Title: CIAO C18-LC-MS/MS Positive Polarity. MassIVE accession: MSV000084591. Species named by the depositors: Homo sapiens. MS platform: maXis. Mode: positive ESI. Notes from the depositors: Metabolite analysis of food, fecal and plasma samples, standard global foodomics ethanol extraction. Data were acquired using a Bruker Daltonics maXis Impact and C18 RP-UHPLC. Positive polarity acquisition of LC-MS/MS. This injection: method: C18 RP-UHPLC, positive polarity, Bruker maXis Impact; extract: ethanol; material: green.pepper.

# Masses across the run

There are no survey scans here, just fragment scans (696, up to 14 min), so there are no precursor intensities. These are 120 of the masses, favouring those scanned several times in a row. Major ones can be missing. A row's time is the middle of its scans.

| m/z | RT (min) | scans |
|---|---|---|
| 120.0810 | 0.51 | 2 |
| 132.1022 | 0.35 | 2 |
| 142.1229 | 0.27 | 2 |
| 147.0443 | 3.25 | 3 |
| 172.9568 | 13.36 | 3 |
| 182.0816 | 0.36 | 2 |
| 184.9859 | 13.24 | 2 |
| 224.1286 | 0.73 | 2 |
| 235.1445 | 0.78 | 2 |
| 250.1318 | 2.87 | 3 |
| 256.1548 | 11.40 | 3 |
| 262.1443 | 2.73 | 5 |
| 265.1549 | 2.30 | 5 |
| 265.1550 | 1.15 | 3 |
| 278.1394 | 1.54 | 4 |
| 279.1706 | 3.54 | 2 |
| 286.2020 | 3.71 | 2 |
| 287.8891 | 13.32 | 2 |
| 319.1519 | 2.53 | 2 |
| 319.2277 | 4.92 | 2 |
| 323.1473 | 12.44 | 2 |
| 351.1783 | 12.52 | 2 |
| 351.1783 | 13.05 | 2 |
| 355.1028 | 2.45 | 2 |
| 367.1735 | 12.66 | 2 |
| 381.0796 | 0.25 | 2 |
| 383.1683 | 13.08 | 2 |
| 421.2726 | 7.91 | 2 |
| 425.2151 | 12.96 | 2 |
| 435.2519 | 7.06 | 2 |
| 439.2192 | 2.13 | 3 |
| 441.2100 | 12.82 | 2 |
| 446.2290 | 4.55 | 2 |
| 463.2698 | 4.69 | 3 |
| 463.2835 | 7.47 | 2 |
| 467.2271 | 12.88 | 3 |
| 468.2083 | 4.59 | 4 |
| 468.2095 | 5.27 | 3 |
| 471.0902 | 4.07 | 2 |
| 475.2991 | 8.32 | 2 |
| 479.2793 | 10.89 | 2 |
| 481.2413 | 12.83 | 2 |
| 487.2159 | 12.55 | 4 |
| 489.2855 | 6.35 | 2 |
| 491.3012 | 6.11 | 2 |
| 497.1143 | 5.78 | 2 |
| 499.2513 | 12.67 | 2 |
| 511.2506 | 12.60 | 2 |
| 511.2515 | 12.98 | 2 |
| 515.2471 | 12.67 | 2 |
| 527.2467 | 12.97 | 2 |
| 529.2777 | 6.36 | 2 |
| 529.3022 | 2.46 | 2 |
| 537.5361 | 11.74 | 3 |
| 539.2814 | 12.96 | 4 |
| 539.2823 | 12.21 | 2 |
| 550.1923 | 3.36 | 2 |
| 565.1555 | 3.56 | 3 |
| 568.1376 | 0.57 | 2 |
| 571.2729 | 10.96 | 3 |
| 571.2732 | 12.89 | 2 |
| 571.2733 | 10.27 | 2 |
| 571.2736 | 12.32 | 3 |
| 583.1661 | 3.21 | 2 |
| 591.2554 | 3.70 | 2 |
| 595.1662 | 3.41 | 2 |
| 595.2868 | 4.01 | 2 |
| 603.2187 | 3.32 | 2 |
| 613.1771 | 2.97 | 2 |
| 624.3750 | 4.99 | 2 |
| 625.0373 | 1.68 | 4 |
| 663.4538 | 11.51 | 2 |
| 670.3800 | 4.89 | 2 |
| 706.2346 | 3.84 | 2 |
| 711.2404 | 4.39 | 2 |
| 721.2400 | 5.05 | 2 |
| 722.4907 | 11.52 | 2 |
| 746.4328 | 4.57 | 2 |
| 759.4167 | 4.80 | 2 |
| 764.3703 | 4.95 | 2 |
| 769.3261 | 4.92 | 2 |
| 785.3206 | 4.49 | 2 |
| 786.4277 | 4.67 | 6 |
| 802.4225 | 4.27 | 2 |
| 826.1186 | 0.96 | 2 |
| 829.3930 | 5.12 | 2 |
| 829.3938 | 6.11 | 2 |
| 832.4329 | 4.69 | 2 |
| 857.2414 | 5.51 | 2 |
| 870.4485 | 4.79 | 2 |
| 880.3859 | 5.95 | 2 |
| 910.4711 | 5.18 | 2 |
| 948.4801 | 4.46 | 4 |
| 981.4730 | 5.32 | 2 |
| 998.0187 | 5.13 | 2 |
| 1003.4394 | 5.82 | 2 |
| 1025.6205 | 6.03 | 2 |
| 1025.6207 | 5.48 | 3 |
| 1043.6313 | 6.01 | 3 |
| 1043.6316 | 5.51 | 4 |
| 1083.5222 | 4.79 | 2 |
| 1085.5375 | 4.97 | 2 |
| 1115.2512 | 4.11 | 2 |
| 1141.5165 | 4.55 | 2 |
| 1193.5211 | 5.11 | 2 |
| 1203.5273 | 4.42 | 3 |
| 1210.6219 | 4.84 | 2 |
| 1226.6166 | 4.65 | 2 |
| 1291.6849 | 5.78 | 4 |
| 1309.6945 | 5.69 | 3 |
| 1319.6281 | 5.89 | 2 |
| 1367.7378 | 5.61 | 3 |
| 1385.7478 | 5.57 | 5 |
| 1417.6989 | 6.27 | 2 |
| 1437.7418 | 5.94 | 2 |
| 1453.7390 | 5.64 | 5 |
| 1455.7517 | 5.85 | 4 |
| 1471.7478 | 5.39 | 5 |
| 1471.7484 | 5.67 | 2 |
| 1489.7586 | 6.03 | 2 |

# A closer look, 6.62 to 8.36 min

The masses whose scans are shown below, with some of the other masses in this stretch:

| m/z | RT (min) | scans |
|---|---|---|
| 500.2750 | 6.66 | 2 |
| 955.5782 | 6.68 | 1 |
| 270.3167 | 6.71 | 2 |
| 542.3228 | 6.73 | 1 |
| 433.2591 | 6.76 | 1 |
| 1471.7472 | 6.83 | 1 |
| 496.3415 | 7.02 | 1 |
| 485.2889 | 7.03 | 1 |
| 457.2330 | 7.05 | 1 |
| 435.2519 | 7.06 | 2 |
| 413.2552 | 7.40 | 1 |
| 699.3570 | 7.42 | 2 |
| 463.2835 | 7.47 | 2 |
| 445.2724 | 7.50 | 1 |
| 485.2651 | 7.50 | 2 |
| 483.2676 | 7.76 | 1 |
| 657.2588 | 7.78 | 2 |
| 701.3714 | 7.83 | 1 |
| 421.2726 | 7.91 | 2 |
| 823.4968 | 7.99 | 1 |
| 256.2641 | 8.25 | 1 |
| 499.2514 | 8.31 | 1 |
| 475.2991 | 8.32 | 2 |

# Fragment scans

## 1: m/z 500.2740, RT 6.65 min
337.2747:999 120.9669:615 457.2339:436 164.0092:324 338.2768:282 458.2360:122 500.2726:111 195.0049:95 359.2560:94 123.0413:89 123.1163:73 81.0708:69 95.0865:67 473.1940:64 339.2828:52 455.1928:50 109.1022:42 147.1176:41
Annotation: Likely the lipid LPE 18:2 (C23H44NO7P, [M+Na]+).
Annotated peaks: 81.0708 C6H9+; 95.0865 C7H11+; 109.1022 C8H13+; 123.0413 C5H8NaO2+; 123.1163 C9H15+; 147.1176 C11H15+; 164.0092 C2H8NNaO4P+; 337.2747 C21H37O3+ (loss of C2H7NNaO4P); 359.2560 C21H36NaO3+ (loss of C2H8NO4P); 457.2339 C21H39NaO7P+ (loss of C2H5N); 500.2726 precursor

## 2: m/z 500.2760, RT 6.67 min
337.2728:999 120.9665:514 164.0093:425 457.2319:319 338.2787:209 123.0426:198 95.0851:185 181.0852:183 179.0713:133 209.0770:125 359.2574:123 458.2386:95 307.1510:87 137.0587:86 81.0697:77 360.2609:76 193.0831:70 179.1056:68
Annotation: Likely the lipid LPE 18:2 (C23H44NO7P, [M+Na]+).
Annotated peaks: 81.0697 C6H9+; 95.0851 C7H11+; 123.0426 C5H8NaO2+; 164.0093 C2H8NNaO4P+; 179.0713 C10H11O3+; 179.1056 C9H16NaO2+; 193.0831 C9H14NaO3+; 337.2728 C19H38NaO3+ (loss of C4H6NO4P); 359.2574 C21H36NaO3+ (loss of C2H8NO4P); 457.2319 C21H39NaO7P+ (loss of C2H5N)

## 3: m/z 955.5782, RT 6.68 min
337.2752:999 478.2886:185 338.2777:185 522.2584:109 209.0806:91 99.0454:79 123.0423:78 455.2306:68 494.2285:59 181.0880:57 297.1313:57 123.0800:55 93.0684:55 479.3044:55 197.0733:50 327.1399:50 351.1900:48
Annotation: Appears at about the same time as scan 1, and the two masses fit one molecule, C23H44NO7P, as [M+Na]+ there and [2M+H]+ here. That would make the ion C46H89N2O14P2+.
Annotated peaks: 123.0800 C8H11O+; 209.0806 C11H13O4+; 337.2752 C21H37O3+; 494.2285 C18H42NO10P2+

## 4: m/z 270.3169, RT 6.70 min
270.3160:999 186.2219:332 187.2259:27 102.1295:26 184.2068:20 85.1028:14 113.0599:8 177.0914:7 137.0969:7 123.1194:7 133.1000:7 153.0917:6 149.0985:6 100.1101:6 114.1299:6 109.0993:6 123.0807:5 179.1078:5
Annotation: The ion is C18H40N+. This scan alone may not settle the call.
Annotated peaks: 184.2068 C12H26N+ (loss of C6H14); 186.2219 C12H28N+ (loss of C6H12); 270.3160 precursor

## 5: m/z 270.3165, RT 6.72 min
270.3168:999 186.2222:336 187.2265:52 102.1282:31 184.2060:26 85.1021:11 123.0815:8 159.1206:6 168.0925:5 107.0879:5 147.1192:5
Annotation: The ion is C18H40N+. Likely class: Organonitrogen compounds.
Annotated peaks: 102.1282 C6H16N+ (loss of C12H24); 184.2060 C12H26N+ (loss of C6H14); 186.2222 C12H28N+ (loss of C6H12); 270.3168 precursor

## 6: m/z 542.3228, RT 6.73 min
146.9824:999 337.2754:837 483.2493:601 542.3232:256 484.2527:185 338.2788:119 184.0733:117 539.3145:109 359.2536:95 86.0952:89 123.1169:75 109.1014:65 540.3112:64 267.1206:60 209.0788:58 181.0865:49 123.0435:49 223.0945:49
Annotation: Likely formula C26H50NO7P ([M+Na]+, ion C26H50NNaO7P+). Likely class: Glycerophospholipids.
Annotated peaks: 109.1014 C8H13+; 123.0435 C7H7O2+; 123.1169 C9H15+; 146.9824 C2H5NaO4P+; 181.0865 C10H13O3+; 209.0788 C9H14NaO4+; 223.0945 C10H16NaO4+; 337.2754 C21H37O3+; 483.2493 C23H41NaO7P+ (loss of C3H9N); 542.3232 precursor

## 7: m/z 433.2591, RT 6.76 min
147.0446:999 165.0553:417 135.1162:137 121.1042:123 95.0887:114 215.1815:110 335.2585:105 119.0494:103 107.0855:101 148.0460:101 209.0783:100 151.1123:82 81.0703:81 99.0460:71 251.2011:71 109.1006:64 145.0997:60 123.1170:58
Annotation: Likely formula C25H36O6 ([M+H]+, ion C25H37O6+).
Annotated peaks: 81.0703 C6H9+; 107.0855 C8H11+; 109.1006 C8H13+; 119.0494 C8H7O+; 123.1170 C9H15+; 135.1162 C10H15+; 147.0446 C9H7O2+; 151.1123 C10H15O+; 165.0553 C9H9O3+; 251.2011 C16H27O2+ (loss of C9H10O4); 335.2585 C21H35O3+ (loss of C4H2O3)

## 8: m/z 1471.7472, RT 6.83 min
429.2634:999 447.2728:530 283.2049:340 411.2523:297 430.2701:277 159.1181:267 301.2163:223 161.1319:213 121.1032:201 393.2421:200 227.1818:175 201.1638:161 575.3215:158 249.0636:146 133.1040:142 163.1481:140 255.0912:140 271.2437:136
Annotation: Fragments with one fitting formula: 163.1481 C12H19+.

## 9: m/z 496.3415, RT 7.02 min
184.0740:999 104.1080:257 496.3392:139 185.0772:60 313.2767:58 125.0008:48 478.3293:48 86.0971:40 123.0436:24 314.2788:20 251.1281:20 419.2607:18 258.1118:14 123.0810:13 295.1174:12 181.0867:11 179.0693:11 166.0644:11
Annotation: Level 3: LPC 16:0 | C24H50NO7P | [M+H]+.
Annotated peaks: 104.1080 C5H14NO+; 125.0008 C2H6O4P+; 184.0740 C5H15NO4P+; 478.3293 C24H49NO6P+ (loss of H2O); 496.3392 precursor

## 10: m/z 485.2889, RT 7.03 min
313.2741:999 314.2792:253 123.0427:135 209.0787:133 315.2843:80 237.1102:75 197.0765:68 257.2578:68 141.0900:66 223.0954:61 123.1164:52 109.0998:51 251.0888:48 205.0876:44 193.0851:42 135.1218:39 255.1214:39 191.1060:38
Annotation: Likely the lipid LPG 16:0 (C22H45O9P, [M+H]+).
Annotated peaks: 123.1164 C9H15+; 313.2741 C19H37O3+ (loss of C3H9O6P)

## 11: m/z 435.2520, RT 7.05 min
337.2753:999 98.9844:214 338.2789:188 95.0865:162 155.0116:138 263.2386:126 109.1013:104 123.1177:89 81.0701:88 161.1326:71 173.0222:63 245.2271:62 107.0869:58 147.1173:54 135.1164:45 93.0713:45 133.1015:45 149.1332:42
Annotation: A weak lead: LPA 18:2, C21H39O7P, [M+H]+.
Annotated peaks: 81.0701 C6H9+; 95.0865 C7H11+; 98.9844 H4O4P+; 109.1013 C8H13+; 123.1177 C9H15+; 133.1015 C10H13+; 135.1164 C10H15+; 147.1173 C11H15+; 149.1332 C11H17+; 155.0116 C3H8O5P+; 161.1326 C12H17+; 173.0222 C3H10O6P+; 245.2271 C18H29+; 263.2386 C18H31O+ (loss of C3H9O6P); 337.2753 C21H37O3+ (loss of H3PO4)

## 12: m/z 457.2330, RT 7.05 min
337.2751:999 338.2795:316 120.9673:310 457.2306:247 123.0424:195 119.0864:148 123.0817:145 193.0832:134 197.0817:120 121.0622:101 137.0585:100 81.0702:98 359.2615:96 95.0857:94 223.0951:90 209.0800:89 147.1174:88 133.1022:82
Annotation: Appears at about the same time as scan 11, and the two masses fit one molecule, C21H39O7P, as [M+H]+ there and [M+Na]+ here. So this ion is probably C21H39NaO7P+.

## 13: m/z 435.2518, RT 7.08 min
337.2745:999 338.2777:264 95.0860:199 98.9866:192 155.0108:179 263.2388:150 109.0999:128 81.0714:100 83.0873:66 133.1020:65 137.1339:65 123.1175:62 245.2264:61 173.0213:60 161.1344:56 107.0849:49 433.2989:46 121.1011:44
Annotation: A weak lead: LPA 18:2, C21H39O7P, [M+H]+.
Annotated peaks: 95.0860 C7H11+; 107.0849 C8H11+; 121.1011 C9H13+; 123.1175 C9H15+; 133.1020 C10H13+; 155.0108 C3H8O5P+; 173.0213 C3H10O6P+; 245.2264 C18H29+; 337.2745 C21H37O3+ (loss of H3PO4)

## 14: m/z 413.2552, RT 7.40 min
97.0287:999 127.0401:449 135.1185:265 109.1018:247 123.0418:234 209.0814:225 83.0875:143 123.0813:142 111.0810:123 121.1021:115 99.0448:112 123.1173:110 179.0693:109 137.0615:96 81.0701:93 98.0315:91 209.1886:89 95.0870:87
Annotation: Fragments with one fitting formula: 123.1173 C9H15+, 123.0813 C8H11O+, 121.1021 C9H13+, 111.0810 C7H11O+, 109.1018 C8H13+, 99.0448 C5H7O2+, 97.0287 C5H5O2+, 81.0701 C6H9+.

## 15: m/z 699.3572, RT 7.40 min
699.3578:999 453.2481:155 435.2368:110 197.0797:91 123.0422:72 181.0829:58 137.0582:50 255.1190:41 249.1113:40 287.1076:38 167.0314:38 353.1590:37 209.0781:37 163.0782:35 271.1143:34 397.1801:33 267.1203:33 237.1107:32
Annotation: Not annotated.

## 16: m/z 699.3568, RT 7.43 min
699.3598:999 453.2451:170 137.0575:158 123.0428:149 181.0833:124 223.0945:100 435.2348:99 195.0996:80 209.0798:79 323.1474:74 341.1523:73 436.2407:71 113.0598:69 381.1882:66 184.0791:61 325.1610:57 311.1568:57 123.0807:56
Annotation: Fragments with one fitting formula: 123.0807 C8H11O+, 113.0598 C6H9O2+.

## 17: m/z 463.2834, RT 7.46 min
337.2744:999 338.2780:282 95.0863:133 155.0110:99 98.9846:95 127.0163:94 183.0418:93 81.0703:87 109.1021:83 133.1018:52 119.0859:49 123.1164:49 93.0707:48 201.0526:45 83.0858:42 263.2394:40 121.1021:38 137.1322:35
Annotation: [M+H]+ of C23H43O7P; a weak lead is CCCCCC=CCC=CCCCCCCCC(=O)OCC(O)COP(=O)(O)OCC or something close to it. Likely class: Glycerophospholipids.
Structure candidates for C23H43O7P [M+H]+, most likely first: CCCCCC=CCC=CCCCCCCCC(=O)OCC(O)COP(=O)(O)OCC: 41%; CCCCCC=CCC=CCCCCCCCC(=O)OC(CO)COP(=O)(O)OCC (in silico): 5%; something else: 54%
Annotated peaks: 81.0703 C6H9+; 83.0858 C6H11+; 93.0707 C7H9+; 95.0863 C7H11+; 98.9846 H4O4P+; 109.1021 C8H13+; 119.0859 C9H11+; 123.1164 C9H15+; 127.0163 C2H8O4P+; 133.1018 C10H13+; 155.0110 C3H8O5P+; 183.0418 C5H12O5P+; 201.0526 C5H14O6P+; 337.2744 C21H37O3+ (loss of C2H7O4P)

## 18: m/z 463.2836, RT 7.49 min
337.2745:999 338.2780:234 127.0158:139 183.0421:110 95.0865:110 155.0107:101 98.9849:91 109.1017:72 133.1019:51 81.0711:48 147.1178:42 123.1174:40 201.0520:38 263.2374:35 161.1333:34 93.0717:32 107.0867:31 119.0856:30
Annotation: [M+H]+ of C23H43O7P; a weak lead is CCCCCC=CCC=CCCCCCCCC(=O)OCC(O)COP(=O)(O)OCC or something close to it. Likely class: Glycerophospholipids.
Structure candidates for C23H43O7P [M+H]+, most likely first: CCCCCC=CCC=CCCCCCCCC(=O)OCC(O)COP(=O)(O)OCC: 41%; CCCCCC=CCC=CCCCCCCCC(=O)OC(CO)COP(=O)(O)OCC (in silico): 5%; something else: 54%
Annotated peaks: 95.0865 C7H11+; 98.9849 H4O4P+; 109.1017 C8H13+; 127.0158 C2H8O4P+; 133.1019 C10H13+; 147.1178 C11H15+; 155.0107 C3H8O5P+; 183.0421 C5H12O5P+; 337.2745 C21H37O3+ (loss of C2H7O4P)

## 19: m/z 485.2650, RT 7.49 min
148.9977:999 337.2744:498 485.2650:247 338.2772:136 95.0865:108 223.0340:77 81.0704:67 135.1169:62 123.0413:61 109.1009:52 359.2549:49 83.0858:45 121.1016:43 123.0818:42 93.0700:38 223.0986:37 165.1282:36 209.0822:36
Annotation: Comes out with scan 17, and together they fit one molecule, C23H43O7P, as [M+H]+ there and [M+Na]+ here. [M+Na]+ of C23H43O7P; a weak lead is CCCCCC=CCC=CCCCCCCCC(=O)OCC(O)COP(=O)(O)OCC or something close to it. Likely class: Glycerophospholipids.
Structure candidates for C23H43O7P [M+Na]+, most likely first: CCCCCC=CCC=CCCCCCCCC(=O)OCC(O)COP(=O)(O)OCC: 35%; CCCCCC=CCC=CCCCCCCCC(=O)OCC(O)COP(=O)(OC)OC (in silico): 7%; something else: 58%
Annotated peaks: 81.0704 C6H9+; 83.0858 C6H11+; 95.0865 C7H11+; 109.1009 C8H13+; 121.1016 C9H13+; 123.0413 C5H8NaO2+; 135.1169 C10H15+; 148.9977 C2H7NaO4P+; 223.0340 C5H13NaO6P+; 337.2744 C21H37O3+ (loss of C2H6NaO4P); 485.2650 precursor

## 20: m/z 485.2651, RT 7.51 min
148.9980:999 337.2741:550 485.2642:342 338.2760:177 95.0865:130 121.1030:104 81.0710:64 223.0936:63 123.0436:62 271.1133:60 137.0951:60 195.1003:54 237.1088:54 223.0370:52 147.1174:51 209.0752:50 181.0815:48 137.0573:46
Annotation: Appears at about the same time as scan 17, and the two masses fit one molecule, C23H43O7P, as [M+H]+ there and [M+Na]+ here. [M+Na]+ of C23H43O7P; a weak lead is CCCCCC=CCC=CCCCCCCCC(=O)OCC(O)COP(=O)(O)OCC or something close to it. Likely class: Glycerophospholipids.
Structure candidates for C23H43O7P [M+Na]+, most likely first: CCCCCC=CCC=CCCCCCCCC(=O)OCC(O)COP(=O)(O)OCC: 35%; CCCCCC=CCC=CCCCCCCCC(=O)OCC(O)COP(=O)(OC)OC (in silico): 7%; something else: 58%
Annotated peaks: 81.0710 C6H9+; 95.0865 C7H11+; 123.0436 C7H7O2+; 137.0573 C6H10NaO2+; 147.1174 C11H15+; 148.9980 C2H7NaO4P+; 195.1003 C9H16NaO3+; 223.0936 C10H16NaO4+; 337.2741 C21H37O3+ (loss of C2H6NaO4P); 485.2642 precursor

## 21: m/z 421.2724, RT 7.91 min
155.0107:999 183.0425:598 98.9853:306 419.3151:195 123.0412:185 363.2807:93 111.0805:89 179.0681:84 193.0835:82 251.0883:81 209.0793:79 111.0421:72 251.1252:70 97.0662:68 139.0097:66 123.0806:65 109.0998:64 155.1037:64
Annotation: Tentative composition C21H42O6P+.
Structure candidates for C21H41O6P [M+H]+, most likely first: CCCCCCCC=CCCCCCCCCC1OCC(COP(=O)(O)O)O1: 19%; CPA(18:0/0:0), CCCCCCCCCCCCCCCCCC(=O)OCC1COP(=O)(O)O1: 10%; CCCCCCCCC=CCCCCCCCC1OCC(COP(=O)(O)O)O1: 8%; something else: 63%
Annotated peaks: 98.9853 H4O4P+; 111.0805 C7H11O+; 123.0806 C8H11O+; 155.0107 C3H8O5P+; 183.0425 C5H12O5P+

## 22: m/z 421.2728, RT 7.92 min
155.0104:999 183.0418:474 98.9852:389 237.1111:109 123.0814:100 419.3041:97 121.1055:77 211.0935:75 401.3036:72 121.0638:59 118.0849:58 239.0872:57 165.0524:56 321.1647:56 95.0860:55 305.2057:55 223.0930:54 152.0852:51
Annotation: Fragments with one fitting formula: 123.0814 C8H11O+, 95.0860 C7H11+.

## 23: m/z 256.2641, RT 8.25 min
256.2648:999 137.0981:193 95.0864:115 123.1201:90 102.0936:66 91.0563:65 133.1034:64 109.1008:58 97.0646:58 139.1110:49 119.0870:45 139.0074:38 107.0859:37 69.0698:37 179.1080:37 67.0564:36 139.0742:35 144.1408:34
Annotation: Tentative composition C16H34NO+.

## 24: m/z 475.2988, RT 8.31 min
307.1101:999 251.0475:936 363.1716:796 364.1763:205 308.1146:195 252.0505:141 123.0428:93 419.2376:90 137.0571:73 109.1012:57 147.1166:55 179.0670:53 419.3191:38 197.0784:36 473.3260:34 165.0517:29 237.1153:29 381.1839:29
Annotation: Likely formula C28H43O4P ([M+H]+, ion C28H44O4P+). Likely class: Organic phosphoric acids and derivatives.
Annotated peaks: 109.1012 C8H13+; 147.1166 C11H15+; 251.0475 C12H12O4P+; 307.1101 C16H20O4P+ (loss of C12H24); 363.1716 C20H28O4P+ (loss of C8H16)

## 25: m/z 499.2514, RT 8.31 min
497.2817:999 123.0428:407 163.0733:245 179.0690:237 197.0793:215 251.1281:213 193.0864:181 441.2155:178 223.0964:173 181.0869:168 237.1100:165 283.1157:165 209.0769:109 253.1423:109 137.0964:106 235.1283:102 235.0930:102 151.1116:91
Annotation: Fragments with one fitting formula: 137.0964 C9H13O+.

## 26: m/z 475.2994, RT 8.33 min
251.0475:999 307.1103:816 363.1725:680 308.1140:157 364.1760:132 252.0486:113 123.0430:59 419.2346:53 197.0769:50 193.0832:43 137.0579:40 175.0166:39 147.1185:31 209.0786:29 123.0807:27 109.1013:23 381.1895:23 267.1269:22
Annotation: Likely formula C28H43O4P ([M+H]+, ion C28H44O4P+). Likely class: Organic phosphoric acids and derivatives.
Annotated peaks: 251.0475 C12H12O4P+; 307.1103 C16H20O4P+ (loss of C12H24); 363.1725 C20H28O4P+ (loss of C8H16); 419.2346 C24H36O4P+ (loss of C4H8)

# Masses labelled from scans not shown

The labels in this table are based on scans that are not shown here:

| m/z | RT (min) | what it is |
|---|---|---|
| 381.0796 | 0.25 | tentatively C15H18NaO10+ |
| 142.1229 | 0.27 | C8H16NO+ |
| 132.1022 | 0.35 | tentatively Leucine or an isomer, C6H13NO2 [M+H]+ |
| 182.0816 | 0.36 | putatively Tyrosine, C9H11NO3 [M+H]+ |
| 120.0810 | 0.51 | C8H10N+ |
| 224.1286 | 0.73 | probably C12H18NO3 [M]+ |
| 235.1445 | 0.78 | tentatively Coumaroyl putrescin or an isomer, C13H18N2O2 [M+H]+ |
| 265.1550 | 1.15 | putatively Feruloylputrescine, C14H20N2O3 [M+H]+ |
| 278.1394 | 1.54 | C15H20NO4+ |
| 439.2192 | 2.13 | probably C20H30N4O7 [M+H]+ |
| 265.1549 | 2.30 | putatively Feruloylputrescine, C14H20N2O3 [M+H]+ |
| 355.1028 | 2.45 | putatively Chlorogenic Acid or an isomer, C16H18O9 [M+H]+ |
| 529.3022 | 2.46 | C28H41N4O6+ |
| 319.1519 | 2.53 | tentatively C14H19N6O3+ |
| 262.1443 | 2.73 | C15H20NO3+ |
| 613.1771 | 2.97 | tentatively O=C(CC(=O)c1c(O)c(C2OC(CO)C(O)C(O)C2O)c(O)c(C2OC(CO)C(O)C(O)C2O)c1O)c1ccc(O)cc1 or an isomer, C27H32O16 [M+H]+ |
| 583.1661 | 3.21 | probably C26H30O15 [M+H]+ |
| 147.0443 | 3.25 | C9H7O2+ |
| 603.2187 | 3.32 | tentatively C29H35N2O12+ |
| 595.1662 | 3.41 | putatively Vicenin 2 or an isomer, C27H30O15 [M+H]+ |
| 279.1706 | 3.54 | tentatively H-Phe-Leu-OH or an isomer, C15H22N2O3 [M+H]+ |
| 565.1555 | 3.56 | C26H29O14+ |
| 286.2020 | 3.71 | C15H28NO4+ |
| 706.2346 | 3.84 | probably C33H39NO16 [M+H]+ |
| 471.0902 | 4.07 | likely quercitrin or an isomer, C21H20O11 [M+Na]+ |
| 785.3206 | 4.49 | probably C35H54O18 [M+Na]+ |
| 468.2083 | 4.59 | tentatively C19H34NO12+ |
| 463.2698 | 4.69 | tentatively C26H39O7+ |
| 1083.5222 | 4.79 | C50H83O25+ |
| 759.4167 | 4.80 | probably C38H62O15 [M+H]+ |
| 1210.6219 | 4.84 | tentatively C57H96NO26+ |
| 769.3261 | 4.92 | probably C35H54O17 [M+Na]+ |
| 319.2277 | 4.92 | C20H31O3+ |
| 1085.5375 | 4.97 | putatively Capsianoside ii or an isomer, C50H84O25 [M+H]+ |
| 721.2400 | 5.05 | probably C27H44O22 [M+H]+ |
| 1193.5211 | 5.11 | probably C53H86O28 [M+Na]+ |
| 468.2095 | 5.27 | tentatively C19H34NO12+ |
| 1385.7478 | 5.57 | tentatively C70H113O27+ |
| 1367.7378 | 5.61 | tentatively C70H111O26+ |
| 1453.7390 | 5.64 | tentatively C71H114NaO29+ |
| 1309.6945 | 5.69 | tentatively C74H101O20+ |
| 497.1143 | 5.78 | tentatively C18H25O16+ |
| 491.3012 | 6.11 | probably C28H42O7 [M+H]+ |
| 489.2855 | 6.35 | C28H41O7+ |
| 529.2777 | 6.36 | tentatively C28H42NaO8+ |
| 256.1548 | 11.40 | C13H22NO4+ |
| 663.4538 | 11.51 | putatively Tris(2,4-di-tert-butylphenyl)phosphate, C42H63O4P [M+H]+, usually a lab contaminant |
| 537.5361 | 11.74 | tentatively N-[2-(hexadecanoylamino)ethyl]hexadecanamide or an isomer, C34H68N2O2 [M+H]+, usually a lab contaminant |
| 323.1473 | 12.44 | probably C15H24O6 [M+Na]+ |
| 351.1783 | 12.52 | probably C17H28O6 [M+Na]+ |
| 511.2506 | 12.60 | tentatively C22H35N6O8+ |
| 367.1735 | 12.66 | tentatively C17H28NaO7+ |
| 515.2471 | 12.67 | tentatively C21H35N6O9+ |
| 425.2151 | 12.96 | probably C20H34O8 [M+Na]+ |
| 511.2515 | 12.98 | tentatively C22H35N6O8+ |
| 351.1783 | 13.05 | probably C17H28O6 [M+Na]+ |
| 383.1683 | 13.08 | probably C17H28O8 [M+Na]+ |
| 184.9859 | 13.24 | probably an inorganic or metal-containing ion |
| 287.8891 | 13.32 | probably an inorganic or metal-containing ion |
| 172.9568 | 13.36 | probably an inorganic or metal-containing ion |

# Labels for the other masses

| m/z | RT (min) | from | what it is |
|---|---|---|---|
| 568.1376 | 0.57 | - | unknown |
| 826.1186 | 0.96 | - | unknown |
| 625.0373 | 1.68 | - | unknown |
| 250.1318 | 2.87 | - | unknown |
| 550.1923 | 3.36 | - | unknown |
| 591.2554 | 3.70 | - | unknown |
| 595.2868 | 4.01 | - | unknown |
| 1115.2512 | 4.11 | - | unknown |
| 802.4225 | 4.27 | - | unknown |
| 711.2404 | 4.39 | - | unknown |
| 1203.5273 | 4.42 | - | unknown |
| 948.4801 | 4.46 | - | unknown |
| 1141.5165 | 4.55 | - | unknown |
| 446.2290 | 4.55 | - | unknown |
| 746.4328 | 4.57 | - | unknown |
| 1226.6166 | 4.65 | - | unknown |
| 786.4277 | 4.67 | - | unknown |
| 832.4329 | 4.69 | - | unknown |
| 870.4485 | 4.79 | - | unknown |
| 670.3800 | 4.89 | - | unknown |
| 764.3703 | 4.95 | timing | probably [M+NH4]+ of the molecule that gives 769.3261 (C35H54O17) |
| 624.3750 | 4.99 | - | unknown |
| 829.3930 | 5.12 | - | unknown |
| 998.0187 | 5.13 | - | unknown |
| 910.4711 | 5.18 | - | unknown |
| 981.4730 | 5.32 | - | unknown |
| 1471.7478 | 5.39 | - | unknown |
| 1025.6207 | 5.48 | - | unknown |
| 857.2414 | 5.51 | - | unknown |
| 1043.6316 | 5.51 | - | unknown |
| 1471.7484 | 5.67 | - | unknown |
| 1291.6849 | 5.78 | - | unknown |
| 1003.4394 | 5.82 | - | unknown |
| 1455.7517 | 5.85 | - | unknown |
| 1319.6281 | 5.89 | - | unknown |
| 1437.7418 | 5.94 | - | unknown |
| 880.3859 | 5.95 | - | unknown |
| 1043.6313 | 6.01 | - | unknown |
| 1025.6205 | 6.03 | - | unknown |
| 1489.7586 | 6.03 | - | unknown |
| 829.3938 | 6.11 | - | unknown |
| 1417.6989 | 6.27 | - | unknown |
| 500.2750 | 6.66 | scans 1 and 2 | likely LPE 18:2, C23H44NO7P [M+Na]+ |
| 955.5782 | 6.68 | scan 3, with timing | probably [2M+H]+ of the molecule that gives 500.2750 (likely LPE 18:2) |
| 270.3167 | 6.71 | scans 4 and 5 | probably C18H40N+ |
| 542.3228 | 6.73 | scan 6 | probably C26H50NO7P [M+Na]+ |
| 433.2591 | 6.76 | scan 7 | probably C25H36O6 [M+H]+ |
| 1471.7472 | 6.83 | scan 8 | unknown |
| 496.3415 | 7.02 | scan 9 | LPC 16:0, C24H50NO7P [M+H]+ |
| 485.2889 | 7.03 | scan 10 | likely LPG 16:0, C22H45O9P [M+H]+ |
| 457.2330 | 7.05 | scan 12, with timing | probably [M+Na]+ of the molecule that gives 435.2519 (tentatively LPA 18:2) |
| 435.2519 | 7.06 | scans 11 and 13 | tentatively LPA 18:2, C21H39O7P [M+H]+ |
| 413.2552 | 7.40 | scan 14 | unknown |
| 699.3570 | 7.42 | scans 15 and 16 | unknown |
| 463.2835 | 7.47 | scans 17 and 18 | tentatively CCCCCC=CCC=CCCCCCCCC(=O)OCC(O)COP(=O)(O)OCC or an isomer, C23H43O7P [M+H]+ |
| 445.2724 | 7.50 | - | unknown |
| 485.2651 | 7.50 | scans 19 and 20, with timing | probably [M+Na]+ of the molecule that gives 463.2835 (tentatively CCCCCC=CCC=CCCCCCCCC(=O)OCC(O)COP(=O)(O)OCC or an isomer) |
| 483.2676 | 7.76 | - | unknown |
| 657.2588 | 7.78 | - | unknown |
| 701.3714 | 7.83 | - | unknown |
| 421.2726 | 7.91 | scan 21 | tentatively C21H42O6P+ |
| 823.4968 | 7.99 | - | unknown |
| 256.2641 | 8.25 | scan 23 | tentatively C16H34NO+ |
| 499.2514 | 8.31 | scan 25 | unknown |
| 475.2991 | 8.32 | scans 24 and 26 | probably C28H43O4P [M+H]+ |
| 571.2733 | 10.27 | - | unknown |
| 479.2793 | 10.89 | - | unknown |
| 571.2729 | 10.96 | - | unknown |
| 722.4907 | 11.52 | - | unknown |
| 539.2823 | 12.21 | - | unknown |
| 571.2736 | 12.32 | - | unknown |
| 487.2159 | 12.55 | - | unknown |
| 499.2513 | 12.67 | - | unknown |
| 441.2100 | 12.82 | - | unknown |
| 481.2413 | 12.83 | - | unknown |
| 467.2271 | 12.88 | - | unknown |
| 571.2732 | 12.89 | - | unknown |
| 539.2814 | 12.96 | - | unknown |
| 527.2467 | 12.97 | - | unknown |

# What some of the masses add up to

- At 4.92 min, 2 masses probably come from one molecule, C35H54O17: 769.3261 [M+Na]+ and 764.3703 [M+NH4]+.
- At 6.66 min, 2 masses probably come from one molecule, likely LPE 18:2 (C23H44NO7P): 500.2750 [M+Na]+ and 955.5782 [2M+H]+.
- At 7.06 min, 2 masses probably come from one molecule, tentatively LPA 18:2 (C21H39O7P): 435.2519 [M+H]+ and 457.2330 [M+Na]+.
- At 7.47 min, 2 masses probably come from one molecule, tentatively CCCCCC=CCC=CCCCCCCCC(=O)OCC(O)COP(=O)(O)OCC or an isomer (C23H43O7P): 463.2835 [M+H]+ and 485.2651 [M+Na]+.